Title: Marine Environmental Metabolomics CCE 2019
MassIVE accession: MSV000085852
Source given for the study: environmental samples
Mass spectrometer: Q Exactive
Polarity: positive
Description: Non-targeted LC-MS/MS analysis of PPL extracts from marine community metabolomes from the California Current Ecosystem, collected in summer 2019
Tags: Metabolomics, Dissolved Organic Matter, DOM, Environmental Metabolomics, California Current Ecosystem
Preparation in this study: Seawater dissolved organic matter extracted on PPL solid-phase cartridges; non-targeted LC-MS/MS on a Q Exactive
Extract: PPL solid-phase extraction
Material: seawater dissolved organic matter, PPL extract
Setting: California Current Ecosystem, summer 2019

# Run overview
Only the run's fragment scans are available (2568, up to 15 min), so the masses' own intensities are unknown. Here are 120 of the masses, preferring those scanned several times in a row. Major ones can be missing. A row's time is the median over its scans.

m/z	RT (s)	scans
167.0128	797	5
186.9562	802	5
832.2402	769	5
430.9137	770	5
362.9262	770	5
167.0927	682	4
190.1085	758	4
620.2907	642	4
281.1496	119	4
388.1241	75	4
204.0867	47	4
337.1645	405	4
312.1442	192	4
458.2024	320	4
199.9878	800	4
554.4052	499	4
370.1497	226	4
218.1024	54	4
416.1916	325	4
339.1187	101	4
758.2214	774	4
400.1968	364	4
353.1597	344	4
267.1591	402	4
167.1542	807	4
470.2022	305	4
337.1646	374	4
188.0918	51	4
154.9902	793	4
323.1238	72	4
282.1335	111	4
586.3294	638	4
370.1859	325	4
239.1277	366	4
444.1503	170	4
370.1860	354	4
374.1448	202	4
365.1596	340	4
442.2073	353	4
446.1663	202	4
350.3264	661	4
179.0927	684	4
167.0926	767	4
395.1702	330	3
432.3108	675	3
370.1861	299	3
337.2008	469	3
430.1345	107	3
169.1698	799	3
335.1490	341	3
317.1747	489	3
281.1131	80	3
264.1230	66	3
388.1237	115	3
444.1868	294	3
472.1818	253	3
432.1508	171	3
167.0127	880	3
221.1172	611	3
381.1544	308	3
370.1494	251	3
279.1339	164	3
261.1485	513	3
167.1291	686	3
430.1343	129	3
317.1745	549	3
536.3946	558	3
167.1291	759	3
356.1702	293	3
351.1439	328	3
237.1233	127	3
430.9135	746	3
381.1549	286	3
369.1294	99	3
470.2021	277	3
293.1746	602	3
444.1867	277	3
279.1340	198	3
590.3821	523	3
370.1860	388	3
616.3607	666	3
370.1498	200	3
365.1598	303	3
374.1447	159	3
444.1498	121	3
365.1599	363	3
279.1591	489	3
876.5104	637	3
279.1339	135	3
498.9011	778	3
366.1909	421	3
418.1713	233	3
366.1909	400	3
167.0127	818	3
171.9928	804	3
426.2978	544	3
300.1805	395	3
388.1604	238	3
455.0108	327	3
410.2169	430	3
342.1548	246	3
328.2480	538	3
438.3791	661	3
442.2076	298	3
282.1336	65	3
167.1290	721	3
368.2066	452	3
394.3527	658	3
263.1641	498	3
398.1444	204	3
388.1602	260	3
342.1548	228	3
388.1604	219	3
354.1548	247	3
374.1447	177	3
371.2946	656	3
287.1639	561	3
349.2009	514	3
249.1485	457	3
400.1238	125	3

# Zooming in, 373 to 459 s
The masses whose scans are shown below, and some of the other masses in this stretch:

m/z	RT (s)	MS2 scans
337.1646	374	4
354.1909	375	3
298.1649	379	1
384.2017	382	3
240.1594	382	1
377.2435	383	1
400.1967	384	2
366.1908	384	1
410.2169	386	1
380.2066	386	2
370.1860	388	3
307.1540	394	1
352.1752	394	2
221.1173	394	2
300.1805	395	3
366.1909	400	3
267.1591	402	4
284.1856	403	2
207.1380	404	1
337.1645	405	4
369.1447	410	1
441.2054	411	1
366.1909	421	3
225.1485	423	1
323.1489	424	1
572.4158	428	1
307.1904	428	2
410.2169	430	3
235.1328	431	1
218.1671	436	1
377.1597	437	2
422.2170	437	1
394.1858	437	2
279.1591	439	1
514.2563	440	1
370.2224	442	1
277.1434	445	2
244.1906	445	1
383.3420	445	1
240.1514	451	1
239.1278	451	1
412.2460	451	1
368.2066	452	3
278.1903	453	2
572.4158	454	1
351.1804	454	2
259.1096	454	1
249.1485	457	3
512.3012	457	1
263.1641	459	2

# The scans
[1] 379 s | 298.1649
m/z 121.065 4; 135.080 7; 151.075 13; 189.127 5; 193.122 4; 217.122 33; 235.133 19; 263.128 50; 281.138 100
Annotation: C15H24NO5+; most likely C15H20O5 as [M+NH4]+. No structure assigned. (p = 1.00).
Fragment ions: m/z 281.138 C15H21O5+ (NH3 lost); m/z 263.128 C15H19O4+ (H2O + NH3 lost); m/z 235.133 C14H19O3+ (CH5NO2 lost); m/z 217.122 C14H17O2+; m/z 189.127 C13H17O+; m/z 151.075 C9H11O2+; m/z 135.080 C9H11O+; m/z 121.065 C8H9O+

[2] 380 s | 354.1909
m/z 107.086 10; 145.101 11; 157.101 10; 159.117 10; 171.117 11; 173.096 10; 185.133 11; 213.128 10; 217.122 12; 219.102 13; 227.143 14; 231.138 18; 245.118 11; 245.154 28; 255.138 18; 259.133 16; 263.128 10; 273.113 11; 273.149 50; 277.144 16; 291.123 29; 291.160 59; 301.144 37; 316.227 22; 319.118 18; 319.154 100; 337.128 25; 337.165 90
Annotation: C18H28NO6+; most likely C18H24O6 as [M+NH4]+. No structure assigned. (p = 0.99).
Fragment ions: m/z 337.165 C18H25O6+ (NH3 lost); m/z 319.154 C18H23O5+ (H2O + NH3 lost); m/z 301.144 C18H21O4+ (2 H2O + NH3 lost); m/z 291.160 C17H23O4+ (CH5NO2 lost); m/z 291.123 C16H19O5+; m/z 277.144 C16H21O4+ (C2H7NO2 lost); m/z 273.149 C17H21O3+; m/z 273.113 C16H17O4+; m/z 263.128 C15H19O4+ (C3H9NO2 lost); m/z 259.133 C16H19O3+; m/z 255.138 C17H19O2+; m/z 245.154 C16H21O2+; m/z 245.118 C15H17O3+; m/z 231.138 C15H19O2+; m/z 227.143 C16H19O+; m/z 219.102 C13H15O3+; m/z 217.122 C14H17O2+; m/z 213.128 C15H17O+; m/z 185.133 C14H17+; m/z 173.096 C12H13O+; m/z 171.117 C13H15+; m/z 107.086 C8H11+

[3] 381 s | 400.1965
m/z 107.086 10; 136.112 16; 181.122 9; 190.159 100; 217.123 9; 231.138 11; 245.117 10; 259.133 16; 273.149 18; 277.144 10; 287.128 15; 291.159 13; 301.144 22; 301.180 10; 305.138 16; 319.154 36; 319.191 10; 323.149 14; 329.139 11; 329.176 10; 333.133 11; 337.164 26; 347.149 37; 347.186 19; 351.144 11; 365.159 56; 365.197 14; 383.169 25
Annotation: Composition C19H30NO8+; not identified further. (p = 1.00).
Fragment ions: m/z 365.159 C19H25O7+ (H2O + NH3 lost); m/z 351.144 C18H23O7+; m/z 347.149 C19H23O6+ (2 H2O + NH3 lost); m/z 337.164 C18H25O6+ (CH5NO2 lost); m/z 333.133 C18H21O6+; m/z 329.139 C19H21O5+; m/z 323.149 C17H23O6+ (C2H7NO2 lost); m/z 319.154 C18H23O5+; m/z 305.138 C17H21O5+; m/z 301.144 C18H21O4+; m/z 291.159 C17H23O4+; m/z 287.128 C17H19O4+; m/z 277.144 C16H21O4+; m/z 273.149 C17H21O3+; m/z 259.133 C16H19O3+; m/z 231.138 C15H19O2+; m/z 217.123 C14H17O2+; m/z 190.159 C13H20N+; m/z 181.122 C11H17O2+; m/z 107.086 C8H11+

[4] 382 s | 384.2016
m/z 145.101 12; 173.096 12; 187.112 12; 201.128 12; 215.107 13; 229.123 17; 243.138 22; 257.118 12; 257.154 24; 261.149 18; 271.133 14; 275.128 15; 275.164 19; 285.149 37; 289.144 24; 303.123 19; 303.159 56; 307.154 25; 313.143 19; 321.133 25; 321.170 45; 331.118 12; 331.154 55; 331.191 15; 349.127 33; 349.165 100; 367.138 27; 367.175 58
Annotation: C19H30NO7+; most likely C19H26O7 as [M+NH4]+. No structure assigned. (p = 0.98).
Fragment ions: m/z 367.175 C19H27O7+ (NH3 lost); m/z 349.165 C19H25O6+ (H2O + NH3 lost); m/z 331.154 C19H23O5+ (2 H2O + NH3 lost); m/z 321.170 C18H25O5+ (CH5NO2 lost); m/z 321.133 C17H21O6+; m/z 313.143 C19H21O4+; m/z 307.154 C17H23O5+ (C2H7NO2 lost); m/z 303.159 C18H23O4+; m/z 303.123 C17H19O5+; m/z 289.144 C17H21O4+; m/z 285.149 C18H21O3+; m/z 275.164 C17H23O3+; m/z 275.128 C16H19O4+; m/z 271.133 C17H19O3+; m/z 261.149 C16H21O3+; m/z 257.154 C17H21O2+; m/z 257.118 C16H17O3+; m/z 243.138 C16H19O2+; m/z 201.128 C14H17O+; m/z 187.112 C13H15O+; m/z 173.096 C12H13O+

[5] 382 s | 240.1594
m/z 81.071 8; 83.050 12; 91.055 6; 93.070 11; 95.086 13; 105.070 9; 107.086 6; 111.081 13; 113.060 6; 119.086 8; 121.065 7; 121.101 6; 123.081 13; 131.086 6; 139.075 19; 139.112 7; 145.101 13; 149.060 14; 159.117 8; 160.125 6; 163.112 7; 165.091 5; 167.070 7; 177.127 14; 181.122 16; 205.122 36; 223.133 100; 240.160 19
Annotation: Composition C13H22NO3+; not identified further. (p = 1.00).
Fragment ions: m/z 240.160 precursor; m/z 223.133 C13H19O3+ (NH3 lost); m/z 205.122 C13H17O2+ (H2O + NH3 lost); m/z 181.122 C11H17O2+ (C2H5NO lost); m/z 177.127 C12H17O+ (CH5NO2 lost); m/z 167.070 C9H11O3+ (C4H11N lost); m/z 165.091 C10H13O2+ (C3H9NO lost); m/z 163.112 C11H15O+ (C2H7NO2 lost); m/z 139.112 C9H15O+; m/z 139.075 C8H11O2+; m/z 131.086 C10H11+; m/z 123.081 C8H11O+; m/z 121.065 C8H9O+; m/z 119.086 C9H11+; m/z 113.060 C6H9O2+; m/z 111.081 C7H11O+; m/z 107.086 C8H11+; m/z 105.070 C8H9+; m/z 95.086 C7H11+; m/z 93.070 C7H9+; m/z 91.055 C7H7+; m/z 83.050 C5H7O+; m/z 81.071 C6H9+

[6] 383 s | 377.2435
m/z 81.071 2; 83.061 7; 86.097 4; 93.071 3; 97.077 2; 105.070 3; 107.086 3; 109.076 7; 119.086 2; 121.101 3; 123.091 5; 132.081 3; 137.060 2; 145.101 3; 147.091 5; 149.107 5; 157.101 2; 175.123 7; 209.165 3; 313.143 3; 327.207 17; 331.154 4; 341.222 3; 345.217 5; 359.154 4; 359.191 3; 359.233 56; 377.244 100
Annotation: C21H33N2O4+; most likely C21H32N2O4 as [M+H]+. No structure assigned. (p = 0.96).
Fragment ions: m/z 377.244 precursor; m/z 359.233 C21H31N2O3+ (H2O lost); m/z 345.217 C20H29N2O3+ (CH4O lost); m/z 327.207 C20H27N2O2+; m/z 209.165 C12H21N2O+; m/z 175.123 C11H15N2+; m/z 149.107 C9H13N2+; m/z 147.091 C9H11N2+; m/z 132.081 C9H10N+; m/z 123.091 C7H11N2+; m/z 119.086 C9H11+; m/z 109.076 C6H9N2+; m/z 107.086 C8H11+; m/z 105.070 C8H9+; m/z 97.077 C5H9N2+; m/z 93.071 C7H9+; m/z 86.097 C5H12N+; m/z 83.061 C4H7N2+

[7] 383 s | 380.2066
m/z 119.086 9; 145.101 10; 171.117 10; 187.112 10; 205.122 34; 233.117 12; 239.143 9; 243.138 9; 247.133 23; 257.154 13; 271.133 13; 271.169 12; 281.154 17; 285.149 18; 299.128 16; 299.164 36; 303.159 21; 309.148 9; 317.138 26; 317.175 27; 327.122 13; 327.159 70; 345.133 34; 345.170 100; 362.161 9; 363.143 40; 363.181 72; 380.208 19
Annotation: C20H30NO6+; most likely C20H26O6 as [M+NH4]+. No structure assigned. (p = 0.98).
Fragment ions: m/z 380.208 precursor; m/z 363.181 C20H27O6+ (NH3 lost); m/z 345.170 C20H25O5+ (H2O + NH3 lost); m/z 317.175 C19H25O4+ (CH5NO2 lost); m/z 317.138 C18H21O5+; m/z 309.148 C20H21O3+; m/z 303.159 C18H23O4+ (C2H7NO2 lost); m/z 299.164 C19H23O3+; m/z 299.128 C18H19O4+; m/z 285.149 C18H21O3+; m/z 281.154 C19H21O2+; m/z 271.169 C18H23O2+; m/z 271.133 C17H19O3+; m/z 257.154 C17H21O2+; m/z 247.133 C15H19O3+; m/z 243.138 C16H19O2+; m/z 239.143 C17H19O+; m/z 233.117 C14H17O3+; m/z 205.122 C13H17O2+; m/z 187.112 C13H15O+; m/z 171.117 C13H15+; m/z 119.086 C9H11+

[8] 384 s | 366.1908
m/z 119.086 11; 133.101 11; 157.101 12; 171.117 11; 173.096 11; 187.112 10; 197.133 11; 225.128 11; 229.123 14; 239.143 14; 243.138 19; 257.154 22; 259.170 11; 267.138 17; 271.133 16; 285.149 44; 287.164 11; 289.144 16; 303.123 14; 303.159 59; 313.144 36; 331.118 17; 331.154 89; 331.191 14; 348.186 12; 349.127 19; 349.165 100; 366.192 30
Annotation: C19H28NO6+; most likely C19H24O6 as [M+NH4]+. No structure assigned. (p = 0.99).
Fragment ions: m/z 366.192 precursor; m/z 349.165 C19H25O6+ (NH3 lost); m/z 331.154 C19H23O5+ (H2O + NH3 lost); m/z 313.144 C19H21O4+ (2 H2O + NH3 lost); m/z 303.159 C18H23O4+ (CH5NO2 lost); m/z 303.123 C17H19O5+; m/z 289.144 C17H21O4+ (C2H7NO2 lost); m/z 287.164 C18H23O3+ (CH5NO3 lost); m/z 285.149 C18H21O3+; m/z 271.133 C17H19O3+; m/z 267.138 C18H19O2+; m/z 259.170 C17H23O2+; m/z 257.154 C17H21O2+; m/z 243.138 C16H19O2+; m/z 239.143 C17H19O+; m/z 229.123 C15H17O2+; m/z 225.128 C16H17O+; m/z 197.133 C15H17+; m/z 187.112 C13H15O+; m/z 173.096 C12H13O+; m/z 171.117 C13H15+; m/z 119.086 C9H11+

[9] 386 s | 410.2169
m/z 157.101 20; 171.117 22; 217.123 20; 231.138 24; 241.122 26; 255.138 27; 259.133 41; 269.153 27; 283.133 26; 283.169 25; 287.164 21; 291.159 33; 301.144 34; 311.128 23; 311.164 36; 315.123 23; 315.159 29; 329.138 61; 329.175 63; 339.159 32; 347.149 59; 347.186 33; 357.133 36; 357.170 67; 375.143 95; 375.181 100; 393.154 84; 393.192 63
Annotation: C21H32NO7+; most likely C21H28O7 as [M+NH4]+. No structure assigned. (p = 0.95).
Fragment ions: m/z 393.192 C21H29O7+ (NH3 lost); m/z 375.181 C21H27O6+ (H2O + NH3 lost); m/z 357.170 C21H25O5+ (2 H2O + NH3 lost); m/z 347.186 C20H27O5+ (CH5NO2 lost); m/z 347.149 C19H23O6+; m/z 329.175 C20H25O4+; m/z 315.159 C19H23O4+; m/z 315.123 C18H19O5+; m/z 311.164 C20H23O3+; m/z 311.128 C19H19O4+; m/z 301.144 C18H21O4+; m/z 291.159 C17H23O4+; m/z 287.164 C18H23O3+; m/z 283.169 C19H23O2+; m/z 283.133 C18H19O3+; m/z 259.133 C16H19O3+; m/z 231.138 C15H19O2+; m/z 217.123 C14H17O2+; m/z 171.117 C13H15+

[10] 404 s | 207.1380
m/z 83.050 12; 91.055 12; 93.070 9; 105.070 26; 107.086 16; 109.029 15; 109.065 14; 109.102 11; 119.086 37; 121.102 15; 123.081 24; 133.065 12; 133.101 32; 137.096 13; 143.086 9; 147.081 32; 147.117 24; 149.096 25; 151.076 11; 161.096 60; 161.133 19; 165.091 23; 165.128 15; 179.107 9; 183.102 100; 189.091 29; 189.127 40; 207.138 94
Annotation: Composition C13H19O2+; not identified further. (p = 0.99).
Fragment ions: m/z 207.138 precursor; m/z 189.127 C13H17O+ (H2O lost); m/z 179.107 C11H15O2+ (C2H4 lost); m/z 165.128 C11H17O+ (C2H2O lost); m/z 165.091 C10H13O2+ (C3H6 lost); m/z 161.133 C12H17+ (CH2O2 lost); m/z 151.076 C9H11O2+ (C4H8 lost); m/z 149.096 C10H13O+ (C3H6O lost); m/z 147.117 C11H15+ (C2H4O2 lost); m/z 147.081 C10H11O+ (C3H8O lost); m/z 143.086 C11H11+; m/z 137.096 C9H13O+ (C4H6O lost); m/z 133.065 C9H9O+ (C4H10O lost); m/z 123.081 C8H11O+ (C5H8O lost); m/z 119.086 C9H11+ (C4H8O2 lost); m/z 109.102 C8H13+ (C5H6O2 lost); m/z 109.065 C7H9O+ (C6H10O lost); m/z 109.029 C6H5O2+ (C7H14 lost); m/z 107.086 C8H11+; m/z 105.070 C8H9+; m/z 93.070 C7H9+; m/z 91.055 C7H7+; m/z 83.050 C5H7O+

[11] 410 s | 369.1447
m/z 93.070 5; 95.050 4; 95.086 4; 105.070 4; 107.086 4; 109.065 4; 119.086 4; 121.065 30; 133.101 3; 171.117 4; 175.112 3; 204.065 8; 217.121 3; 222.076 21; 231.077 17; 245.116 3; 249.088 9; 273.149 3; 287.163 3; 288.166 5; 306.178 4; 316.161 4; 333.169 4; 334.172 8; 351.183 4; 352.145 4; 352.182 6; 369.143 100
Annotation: C20H21N2O5+; most likely C20H20N2O5 as [M+H]+. No structure assigned. (p = 0.71).
Fragment ions: m/z 369.143 precursor; m/z 273.149 C17H21O3+ (C3N2O2 lost); m/z 249.088 C12H13N2O4+; m/z 231.077 C12H11N2O3+; m/z 222.076 C11H12NO4+; m/z 204.065 C11H10NO3+; m/z 175.112 C12H15O+; m/z 171.117 C13H15+; m/z 121.065 C8H9O+; m/z 119.086 C9H11+; m/z 109.065 C7H9O+; m/z 107.086 C8H11+; m/z 105.070 C8H9+; m/z 95.086 C7H11+; m/z 95.050 C6H7O+; m/z 93.070 C7H9+

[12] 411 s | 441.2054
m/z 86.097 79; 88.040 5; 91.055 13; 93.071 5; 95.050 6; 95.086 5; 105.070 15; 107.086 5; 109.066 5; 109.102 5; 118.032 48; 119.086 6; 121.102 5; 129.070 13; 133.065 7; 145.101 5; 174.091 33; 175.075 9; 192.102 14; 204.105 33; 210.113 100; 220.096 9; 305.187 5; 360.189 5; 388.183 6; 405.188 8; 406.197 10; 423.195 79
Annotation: Composition C21H33N2O6S+; not identified further. (p = 0.98).
Fragment ions: m/z 423.195 C21H31N2O5S+ (H2O lost); m/z 305.187 C17H25N2O3+; m/z 220.096 C12H14NO3+; m/z 210.113 C11H16NO3+; m/z 204.105 C9H18NO2S+; m/z 192.102 C11H14NO2+; m/z 175.075 C11H11O2+; m/z 174.091 C11H12NO+; m/z 133.065 C9H9O+; m/z 129.070 C10H9+; m/z 119.086 C9H11+; m/z 118.032 C4H8NOS+; m/z 109.102 C8H13+; m/z 109.066 C7H9O+; m/z 107.086 C8H11+; m/z 105.070 C8H9+; m/z 95.086 C7H11+; m/z 95.050 C6H7O+; m/z 93.071 C7H9+; m/z 91.055 C7H7+; m/z 88.040 C3H6NO2+; m/z 86.097 C5H12N+

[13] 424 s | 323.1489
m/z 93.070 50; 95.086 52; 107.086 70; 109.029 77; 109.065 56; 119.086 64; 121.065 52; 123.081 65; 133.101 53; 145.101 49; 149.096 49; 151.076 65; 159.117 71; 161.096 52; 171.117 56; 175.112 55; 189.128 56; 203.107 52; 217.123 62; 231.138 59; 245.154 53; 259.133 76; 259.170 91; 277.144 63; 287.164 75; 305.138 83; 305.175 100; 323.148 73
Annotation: Composition C17H23O6+; not identified further. (p = 0.97).
Fragment ions: m/z 323.148 precursor; m/z 277.144 C16H21O4+ (CH2O2 lost); m/z 259.133 C16H19O3+ (CH2O2 + H2O lost); m/z 245.154 C16H21O2+ (CH2O4 lost); m/z 231.138 C15H19O2+ (C2H4O4 lost); m/z 217.123 C14H17O2+; m/z 203.107 C13H15O2+; m/z 189.128 C13H17O+; m/z 175.112 C12H15O+; m/z 171.117 C13H15+; m/z 151.076 C9H11O2+; m/z 149.096 C10H13O+; m/z 123.081 C8H11O+; m/z 121.065 C8H9O+; m/z 119.086 C9H11+; m/z 109.065 C7H9O+; m/z 109.029 C6H5O2+; m/z 107.086 C8H11+; m/z 95.086 C7H11+; m/z 93.070 C7H9+

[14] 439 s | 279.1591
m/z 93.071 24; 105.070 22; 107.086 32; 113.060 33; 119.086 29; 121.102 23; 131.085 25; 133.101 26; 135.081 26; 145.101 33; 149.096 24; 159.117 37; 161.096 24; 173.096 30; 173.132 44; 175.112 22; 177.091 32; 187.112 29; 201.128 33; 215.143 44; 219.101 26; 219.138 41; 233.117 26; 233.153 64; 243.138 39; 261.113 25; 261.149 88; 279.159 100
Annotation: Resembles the [M+H]+ spectrum of parthenolide (C=C1C(=O)OC2C1CCC(C)=CCCC1(C)OC21, m/z 249.1485); the precursor differs by +CH2O. Ion C16H23O4+, neutral C16H22O4. The formula is firmer than the structure.
Fragment ions: m/z 279.159 precursor; m/z 261.149 C16H21O3+ (H2O lost); m/z 243.138 C16H19O2+ (2 H2O lost); m/z 233.153 C15H21O2+ (CH2O2 lost); m/z 233.117 C14H17O3+ (C2H6O lost); m/z 219.138 C14H19O2+ (C2H4O2 lost); m/z 219.101 C13H15O3+ (C3H8O lost); m/z 215.143 C15H19O+ (CH2O2 + H2O lost); m/z 201.128 C14H17O+ (C2H6O3 lost); m/z 187.112 C13H15O+ (C3H8O3 lost); m/z 177.091 C11H13O2+; m/z 175.112 C12H15O+; m/z 173.096 C12H13O+; m/z 149.096 C10H13O+; m/z 135.081 C9H11O+; m/z 131.085 C10H11+; m/z 119.086 C9H11+; m/z 107.086 C8H11+; m/z 105.070 C8H9+; m/z 93.071 C7H9+

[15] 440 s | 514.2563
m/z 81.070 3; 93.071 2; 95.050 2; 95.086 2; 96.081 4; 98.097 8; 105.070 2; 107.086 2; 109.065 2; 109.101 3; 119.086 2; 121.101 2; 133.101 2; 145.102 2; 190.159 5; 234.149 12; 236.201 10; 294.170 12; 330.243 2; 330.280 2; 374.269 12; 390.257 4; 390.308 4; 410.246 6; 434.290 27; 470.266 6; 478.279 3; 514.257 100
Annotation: Tentative formulas, best first: C25H41NO8P+, score 0.77. Top candidate: [M+H]+ of C25H40NO8P. Assuming C25H41NO8P+: peaks explained: 470.266 C24H41NO6P+, 434.290 C25H40NO5+, 410.246 C22H37NO4P+, 374.269 C23H36NO3+, 330.280 C22H36NO+, 330.243 C21H32NO2+, 294.170 C16H24NO4+, 236.201 C15H26NO+, 234.149 C14H20NO2+, 190.159 C13H20N+, 119.086 C9H11+, 109.101 C8H13+, 109.065 C7H9O+, 107.086 C8H11+, 105.070 C8H9+, 98.097 C6H12N+, 96.081 C6H10N+, 95.086 C7H11+, 95.050 C6H7O+, 93.071 C7H9+, 81.070 C6H9+. Neutral losses: HPO3 to 434.290.

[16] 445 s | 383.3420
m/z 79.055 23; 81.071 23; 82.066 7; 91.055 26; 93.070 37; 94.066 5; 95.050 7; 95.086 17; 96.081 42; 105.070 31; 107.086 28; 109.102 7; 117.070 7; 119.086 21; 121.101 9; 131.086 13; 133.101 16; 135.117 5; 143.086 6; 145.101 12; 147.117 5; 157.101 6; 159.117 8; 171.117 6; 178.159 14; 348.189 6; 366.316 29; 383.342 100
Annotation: C26H43N2+; most likely C26H42N2 as [M+H]+. No structure assigned. (p = 0.94).
Fragment ions: m/z 383.342 precursor; m/z 366.316 C26H40N+ (NH3 lost); m/z 178.159 C12H20N+; m/z 171.117 C13H15+; m/z 147.117 C11H15+; m/z 143.086 C11H11+; m/z 135.117 C10H15+; m/z 131.086 C10H11+; m/z 119.086 C9H11+; m/z 117.070 C9H9+; m/z 109.102 C8H13+; m/z 107.086 C8H11+; m/z 105.070 C8H9+; m/z 96.081 C6H10N+; m/z 95.086 C7H11+; m/z 94.066 C6H8N+; m/z 93.070 C7H9+; m/z 91.055 C7H7+; m/z 82.066 C5H8N+; m/z 81.071 C6H9+; m/z 79.055 C6H7+

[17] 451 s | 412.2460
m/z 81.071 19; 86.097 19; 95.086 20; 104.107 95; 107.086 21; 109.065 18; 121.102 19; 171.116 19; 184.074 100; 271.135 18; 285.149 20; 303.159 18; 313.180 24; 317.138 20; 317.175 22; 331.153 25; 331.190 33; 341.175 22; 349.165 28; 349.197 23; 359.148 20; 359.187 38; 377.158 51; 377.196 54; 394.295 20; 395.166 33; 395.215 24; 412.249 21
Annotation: [M+H]+ of LPC 10:0, C18H38NO7P (rule-based lipid annotation).
Fragment ions: m/z 412.249 precursor; m/z 313.180 C16H28NO3P+•; m/z 184.074 C5H15NO4P+; m/z 171.116 C13H15+; m/z 109.065 C7H9O+; m/z 107.086 C8H11+; m/z 104.107 C5H14NO+; m/z 95.086 C7H11+; m/z 86.097 C5H12N+; m/z 81.071 C6H9+

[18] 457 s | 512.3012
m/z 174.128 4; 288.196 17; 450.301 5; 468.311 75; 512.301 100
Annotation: Formula only (level 4): ion C30H42NO6+; adduct uncertain.
Fragment ions: m/z 512.301 precursor; m/z 468.311 C29H42NO4+ (CO2 lost); m/z 450.301 C29H40NO3+ (CH2O3 lost); m/z 288.196 C18H26NO2+; m/z 174.128 C12H16N+

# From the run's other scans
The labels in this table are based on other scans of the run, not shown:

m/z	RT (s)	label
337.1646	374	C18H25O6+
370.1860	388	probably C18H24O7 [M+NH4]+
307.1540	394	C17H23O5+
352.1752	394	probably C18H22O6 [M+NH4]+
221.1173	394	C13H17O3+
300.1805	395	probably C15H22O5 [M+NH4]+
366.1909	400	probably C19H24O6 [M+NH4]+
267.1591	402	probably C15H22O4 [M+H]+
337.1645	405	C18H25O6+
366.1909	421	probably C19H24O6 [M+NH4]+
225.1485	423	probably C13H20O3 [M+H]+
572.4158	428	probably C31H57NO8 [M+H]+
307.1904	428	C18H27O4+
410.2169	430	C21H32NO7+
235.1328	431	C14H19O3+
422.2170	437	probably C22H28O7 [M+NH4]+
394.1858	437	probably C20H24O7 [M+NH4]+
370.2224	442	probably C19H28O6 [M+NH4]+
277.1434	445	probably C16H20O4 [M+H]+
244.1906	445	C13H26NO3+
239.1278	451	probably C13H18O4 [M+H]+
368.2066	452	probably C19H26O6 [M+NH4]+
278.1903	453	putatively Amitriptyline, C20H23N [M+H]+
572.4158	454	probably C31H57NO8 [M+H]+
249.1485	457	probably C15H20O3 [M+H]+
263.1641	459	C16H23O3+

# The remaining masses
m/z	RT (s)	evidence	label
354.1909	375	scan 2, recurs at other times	probably C18H24O6 [M+NH4]+ (perhaps background, or a peak's tail)
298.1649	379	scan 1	probably C15H20O5 [M+NH4]+
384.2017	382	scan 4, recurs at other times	probably C19H26O7 [M+NH4]+ (perhaps background, or a peak's tail)
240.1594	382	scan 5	C13H22NO3+
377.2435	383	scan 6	probably C21H32N2O4 [M+H]+
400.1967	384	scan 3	C19H30NO8+
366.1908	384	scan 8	probably C19H24O6 [M+NH4]+
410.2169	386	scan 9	probably C21H28O7 [M+NH4]+
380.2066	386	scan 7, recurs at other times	probably C20H26O6 [M+NH4]+ (perhaps background, or a peak's tail)
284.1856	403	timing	probably [M+NH4]+ of the molecule that gives 267.1591 (C15H22O4)
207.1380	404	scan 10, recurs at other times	C13H19O2+ (perhaps background, or a peak's tail)
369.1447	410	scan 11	probably C20H20N2O5 [M+H]+
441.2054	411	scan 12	C21H33N2O6S+
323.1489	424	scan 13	C17H23O6+
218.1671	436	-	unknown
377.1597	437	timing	probably [M+H]+ of the molecule that gives 394.1858 (C20H24O7)
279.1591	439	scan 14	probably C16H22O4 [M+H]+
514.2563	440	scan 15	unknown
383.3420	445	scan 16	probably C26H42N2 [M+H]+
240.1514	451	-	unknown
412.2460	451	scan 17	LPC 10:0, C18H38NO7P [M+H]+
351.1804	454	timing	probably [M+H]+ of the molecule that gives 368.2066 (C19H26O6)
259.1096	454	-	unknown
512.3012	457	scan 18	C30H42NO6+

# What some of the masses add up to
- At 402 s, 2 masses probably come from one molecule, C15H22O4: 267.1591 [M+H]+ and 284.1856 [M+NH4]+.
- At 437 s, 2 masses probably come from one molecule, C20H24O7: 394.1858 [M+NH4]+ and 377.1597 [M+H]+.
- At 452 s, 2 masses probably come from one molecule, C19H26O6: 368.2066 [M+NH4]+ and 351.1804 [M+H]+.